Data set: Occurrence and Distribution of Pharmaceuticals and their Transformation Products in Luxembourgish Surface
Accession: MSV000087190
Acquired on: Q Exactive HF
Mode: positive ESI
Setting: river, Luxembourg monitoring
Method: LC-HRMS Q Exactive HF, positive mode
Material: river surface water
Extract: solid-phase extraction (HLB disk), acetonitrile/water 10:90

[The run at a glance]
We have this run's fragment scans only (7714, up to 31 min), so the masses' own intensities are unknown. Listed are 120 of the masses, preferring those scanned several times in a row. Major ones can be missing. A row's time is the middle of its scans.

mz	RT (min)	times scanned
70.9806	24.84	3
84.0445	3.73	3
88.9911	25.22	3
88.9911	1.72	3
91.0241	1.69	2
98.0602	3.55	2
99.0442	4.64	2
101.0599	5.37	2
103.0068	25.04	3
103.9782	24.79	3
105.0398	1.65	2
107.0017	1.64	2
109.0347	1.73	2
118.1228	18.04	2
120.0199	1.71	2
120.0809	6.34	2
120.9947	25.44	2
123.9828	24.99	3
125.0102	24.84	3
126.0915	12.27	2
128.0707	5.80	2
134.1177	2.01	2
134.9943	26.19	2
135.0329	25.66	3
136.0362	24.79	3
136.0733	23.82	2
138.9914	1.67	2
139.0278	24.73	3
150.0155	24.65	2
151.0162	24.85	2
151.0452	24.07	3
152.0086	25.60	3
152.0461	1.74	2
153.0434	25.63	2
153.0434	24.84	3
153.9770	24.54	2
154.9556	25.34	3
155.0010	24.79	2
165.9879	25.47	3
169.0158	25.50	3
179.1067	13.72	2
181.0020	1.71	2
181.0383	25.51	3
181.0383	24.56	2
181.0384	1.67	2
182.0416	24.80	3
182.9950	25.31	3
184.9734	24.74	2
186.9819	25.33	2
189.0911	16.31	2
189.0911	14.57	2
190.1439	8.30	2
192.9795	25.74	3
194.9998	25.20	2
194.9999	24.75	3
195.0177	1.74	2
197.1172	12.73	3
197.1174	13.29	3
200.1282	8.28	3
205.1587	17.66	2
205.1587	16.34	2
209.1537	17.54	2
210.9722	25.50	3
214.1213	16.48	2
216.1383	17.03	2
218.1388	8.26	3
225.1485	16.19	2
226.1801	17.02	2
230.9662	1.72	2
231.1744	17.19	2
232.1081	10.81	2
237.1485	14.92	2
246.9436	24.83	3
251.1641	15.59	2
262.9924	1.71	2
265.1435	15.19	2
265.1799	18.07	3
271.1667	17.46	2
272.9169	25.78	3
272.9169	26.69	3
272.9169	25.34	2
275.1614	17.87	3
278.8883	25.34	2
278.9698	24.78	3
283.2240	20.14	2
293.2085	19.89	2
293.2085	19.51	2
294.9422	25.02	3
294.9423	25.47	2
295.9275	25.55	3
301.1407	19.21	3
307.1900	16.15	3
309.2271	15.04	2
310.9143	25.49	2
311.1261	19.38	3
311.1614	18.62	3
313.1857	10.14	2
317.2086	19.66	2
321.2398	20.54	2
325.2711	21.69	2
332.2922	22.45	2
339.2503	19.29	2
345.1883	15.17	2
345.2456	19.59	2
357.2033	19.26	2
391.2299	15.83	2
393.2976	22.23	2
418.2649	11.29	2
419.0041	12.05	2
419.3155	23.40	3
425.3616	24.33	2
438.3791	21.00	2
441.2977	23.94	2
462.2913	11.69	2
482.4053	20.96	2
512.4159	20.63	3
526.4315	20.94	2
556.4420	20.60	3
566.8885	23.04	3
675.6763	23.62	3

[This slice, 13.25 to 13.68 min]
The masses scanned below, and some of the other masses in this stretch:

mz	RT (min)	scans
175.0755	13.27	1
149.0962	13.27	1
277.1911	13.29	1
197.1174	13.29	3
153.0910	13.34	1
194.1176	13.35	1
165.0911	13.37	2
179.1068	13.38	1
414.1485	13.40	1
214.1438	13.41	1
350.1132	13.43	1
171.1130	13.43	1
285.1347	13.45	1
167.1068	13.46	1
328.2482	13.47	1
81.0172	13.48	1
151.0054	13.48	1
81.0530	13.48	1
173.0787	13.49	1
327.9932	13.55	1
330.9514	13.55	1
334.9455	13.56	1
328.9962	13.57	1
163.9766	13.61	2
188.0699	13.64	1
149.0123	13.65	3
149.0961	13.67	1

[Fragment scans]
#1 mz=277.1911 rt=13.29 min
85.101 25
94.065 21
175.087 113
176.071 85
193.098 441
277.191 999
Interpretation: Likely formula C16H24N2O2 ([M+H]+, ion C16H25N2O2+). Estimated probability 0.98.
Assigned peaks: 85.101 C6H13+ | 94.065 C6H8N+ | 175.087 C10H11N2O+ | 176.071 C10H10NO2+ | 193.098 C10H13N2O2+ | 277.191 C16H25N2O2+ precursor

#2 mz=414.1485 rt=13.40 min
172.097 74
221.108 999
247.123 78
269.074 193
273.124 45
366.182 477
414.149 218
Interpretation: Likely formula C21H23N3O4S ([M+H]+, ion C21H24N3O4S+). Estimated probability 0.98. Class: Benzothiazepines.
Chance of each structure for C21H23N3O4S [M+H]+: O=C(O)COCCN1CCN(C2=Nc3ccccc3S(=O)c3ccccc32)CC1 (in silico): 20% | not listed: 80%
Assigned peaks: 172.097 C8H14NO3+ | 221.108 C15H13N2+ | 247.123 C17H15N2+ | 269.074 C15H13N2OS+ | 273.124 C15H17N2O3+ | 366.182 C21H24N3O3+ | 414.149 C21H24N3O4S+ precursor

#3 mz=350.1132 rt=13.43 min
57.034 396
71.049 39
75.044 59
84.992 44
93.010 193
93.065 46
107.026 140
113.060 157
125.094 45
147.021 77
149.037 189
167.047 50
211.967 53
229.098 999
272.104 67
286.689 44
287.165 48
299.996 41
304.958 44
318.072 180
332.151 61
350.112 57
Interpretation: Fragments with one fitting formula: 113.060 C6H9O2+, 75.044 C3H7O2+, 57.034 C3H5O+. No formula scored well. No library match.

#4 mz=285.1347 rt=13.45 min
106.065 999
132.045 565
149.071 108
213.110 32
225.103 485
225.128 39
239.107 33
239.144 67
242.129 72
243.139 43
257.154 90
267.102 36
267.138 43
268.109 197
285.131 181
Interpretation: Best ion formula, uncertain: C15H17N4O2+. Estimated probability 0.68.
Chance of each structure for C15H16N4O2 [M+H]+: NC(=O)Nc1ccc(Cc2ccc(NC(N)=O)cc2)cc1: 34% | not listed: 66%
Assigned peaks: 106.065 C7H8N+ | 132.045 C8H6NO+ | 149.071 C8H9N2O+ | 225.103 C14H13N2O+ | 242.129 C14H16N3O+ | 268.109 C15H14N3O2+

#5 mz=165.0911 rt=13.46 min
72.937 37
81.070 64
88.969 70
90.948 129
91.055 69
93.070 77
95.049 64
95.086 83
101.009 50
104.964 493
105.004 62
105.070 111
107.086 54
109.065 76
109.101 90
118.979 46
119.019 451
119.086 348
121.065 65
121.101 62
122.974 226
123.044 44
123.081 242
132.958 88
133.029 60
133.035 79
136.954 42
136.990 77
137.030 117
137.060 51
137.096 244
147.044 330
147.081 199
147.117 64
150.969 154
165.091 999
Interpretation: Ion formula C10H13O2+; adduct and structure open.

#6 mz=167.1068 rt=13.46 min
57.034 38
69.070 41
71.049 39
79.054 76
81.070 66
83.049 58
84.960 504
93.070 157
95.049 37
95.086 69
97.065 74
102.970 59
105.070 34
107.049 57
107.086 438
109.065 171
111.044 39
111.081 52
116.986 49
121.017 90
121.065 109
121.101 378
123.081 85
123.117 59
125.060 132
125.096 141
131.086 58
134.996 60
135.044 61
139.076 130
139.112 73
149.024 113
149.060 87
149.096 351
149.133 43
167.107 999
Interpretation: Ion formula C10H15O2+; adduct and structure open. Estimated probability 1.00.
Assigned peaks: 57.034 C3H5O+ | 69.070 C5H9+ | 71.049 C4H7O+ | 79.054 C6H7+ | 81.070 C6H9+ | 83.049 C5H7O+ | 93.070 C7H9+ | 95.049 C6H7O+ | 95.086 C7H11+ | 97.065 C6H9O+ | 105.070 C8H9+ | 107.049 C7H7O+ | 107.086 C8H11+ | 109.065 C7H9O+ | 111.044 C6H7O2+ | 111.081 C7H11O+ | 121.065 C8H9O+ | 121.101 C9H13+ | 123.081 C8H11O+ | 123.117 C9H15+ | 125.060 C7H9O2+ | 125.096 C8H13O+ | 131.086 C10H11+ | 139.076 C8H11O2+ | 139.112 C9H15O+ | 149.096 C10H13O+ | 167.107 C10H15O2+ precursor

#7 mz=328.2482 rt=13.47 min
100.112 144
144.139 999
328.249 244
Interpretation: Ion formula C18H34NO4+; adduct and structure open. Estimated probability 0.97. Class: Organooxygen compounds.
Assigned peaks: 100.112 C6H14N+ | 144.139 C8H18NO+ | 328.249 C18H34NO4+ precursor

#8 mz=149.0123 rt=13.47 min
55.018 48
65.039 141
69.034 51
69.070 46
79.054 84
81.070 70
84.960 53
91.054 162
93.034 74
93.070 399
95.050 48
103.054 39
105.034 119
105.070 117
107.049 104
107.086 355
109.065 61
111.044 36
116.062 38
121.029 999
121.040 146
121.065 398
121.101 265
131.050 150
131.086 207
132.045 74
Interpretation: Fragments with one fitting formula: 69.034 C4H5O+. No formula scored well. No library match.

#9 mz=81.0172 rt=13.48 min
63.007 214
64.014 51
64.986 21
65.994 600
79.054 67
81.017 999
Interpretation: Mass differences fit H2O to 63.007. No formula scored well. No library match.

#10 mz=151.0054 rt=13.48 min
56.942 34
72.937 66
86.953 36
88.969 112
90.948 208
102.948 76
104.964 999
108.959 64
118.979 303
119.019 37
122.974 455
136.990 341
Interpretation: Reads as inorganic or metal-containing ion. Estimated probability 0.80.

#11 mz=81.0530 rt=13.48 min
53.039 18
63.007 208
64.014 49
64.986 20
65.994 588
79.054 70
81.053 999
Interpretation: Best ion formula, uncertain: C5H6N+. The selected precursor is its M+1 isotope peak.

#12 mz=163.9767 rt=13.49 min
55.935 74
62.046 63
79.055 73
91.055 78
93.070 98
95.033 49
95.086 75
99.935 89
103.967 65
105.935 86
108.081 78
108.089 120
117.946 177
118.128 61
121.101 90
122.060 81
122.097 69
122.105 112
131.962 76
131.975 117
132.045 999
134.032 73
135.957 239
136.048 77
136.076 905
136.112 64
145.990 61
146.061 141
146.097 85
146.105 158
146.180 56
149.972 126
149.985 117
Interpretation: Reads as inorganic or metal-containing ion. A better scan would help confirm this. Estimated probability 0.78.

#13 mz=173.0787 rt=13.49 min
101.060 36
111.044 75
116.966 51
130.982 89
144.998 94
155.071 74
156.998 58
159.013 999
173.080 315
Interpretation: Best ion formula, uncertain: C6H14NaO4+. Another ion of the same compound would help confirm this. Much of the strong signal is not assigned to this ion.

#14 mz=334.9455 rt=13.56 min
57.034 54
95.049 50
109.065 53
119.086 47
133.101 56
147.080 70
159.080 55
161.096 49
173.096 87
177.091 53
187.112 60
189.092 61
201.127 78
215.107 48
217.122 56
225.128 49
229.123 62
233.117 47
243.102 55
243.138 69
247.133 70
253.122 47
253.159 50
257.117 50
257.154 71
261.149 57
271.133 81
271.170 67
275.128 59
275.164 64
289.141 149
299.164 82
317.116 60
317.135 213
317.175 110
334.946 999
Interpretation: Fragments with one fitting formula: 133.101 C10H13+, 119.086 C9H11+, 109.065 C7H9O+, 95.049 C6H7O+, 57.034 C3H5O+. No formula scored well. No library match.

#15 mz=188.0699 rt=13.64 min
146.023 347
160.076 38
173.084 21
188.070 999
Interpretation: Deethylatrazine, CC(C)Nc1nc(N)nc(Cl)n1; C6H10ClN5, [M+H]+. No standard was run. Estimated probability 0.95. Class: Triazines.
Chance of each structure for C6H10ClN5 [M+H]+: Deethylatrazine, CC(C)Nc1nc(N)nc(Cl)n1: 95% | not listed: 5%

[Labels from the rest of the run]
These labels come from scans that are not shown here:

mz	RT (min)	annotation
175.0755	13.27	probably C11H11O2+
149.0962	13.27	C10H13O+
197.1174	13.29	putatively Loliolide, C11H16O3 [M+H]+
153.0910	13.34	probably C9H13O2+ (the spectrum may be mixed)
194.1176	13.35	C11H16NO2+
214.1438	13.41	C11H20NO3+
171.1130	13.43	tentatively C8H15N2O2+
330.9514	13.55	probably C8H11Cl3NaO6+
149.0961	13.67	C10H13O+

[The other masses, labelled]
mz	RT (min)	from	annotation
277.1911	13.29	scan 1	probably C16H24N2O2 [M+H]+
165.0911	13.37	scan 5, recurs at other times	probably C10H13O2+ (perhaps background, or a peak's tail)
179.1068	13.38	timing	probably [M+H-H2O]+ of the molecule that gives 197.1174 (putatively Loliolide)
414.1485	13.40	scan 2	probably C21H23N3O4S [M+H]+
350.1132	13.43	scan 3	no label
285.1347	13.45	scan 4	tentatively C15H17N4O2+
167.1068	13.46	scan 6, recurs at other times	C10H15O2+ (perhaps background, or a peak's tail)
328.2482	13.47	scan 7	C18H34NO4+
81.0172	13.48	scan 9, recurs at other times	no label (perhaps background, or a peak's tail)
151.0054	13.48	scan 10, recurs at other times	probably an inorganic or metal-containing ion (perhaps background, or a peak's tail)
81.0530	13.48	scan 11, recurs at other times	perhaps an isotope peak of C5H6N+ (perhaps background, or a peak's tail)
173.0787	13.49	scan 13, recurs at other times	tentatively C6H14NaO4+ (the spectrum may be mixed) (perhaps background, or a peak's tail)
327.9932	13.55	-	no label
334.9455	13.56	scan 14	no label
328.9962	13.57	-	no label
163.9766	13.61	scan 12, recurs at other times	probably an inorganic or metal-containing ion (perhaps background, or a peak's tail)
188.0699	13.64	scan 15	Deethylatrazine, C6H10ClN5 [M+H]+
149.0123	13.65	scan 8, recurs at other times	no label (perhaps background, or a peak's tail)

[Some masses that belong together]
- At 13.29 min, 2 masses probably come from one molecule, putatively Loliolide (C11H16O3): 197.1174 [M+H]+ and 179.1068 [M+H-H2O]+.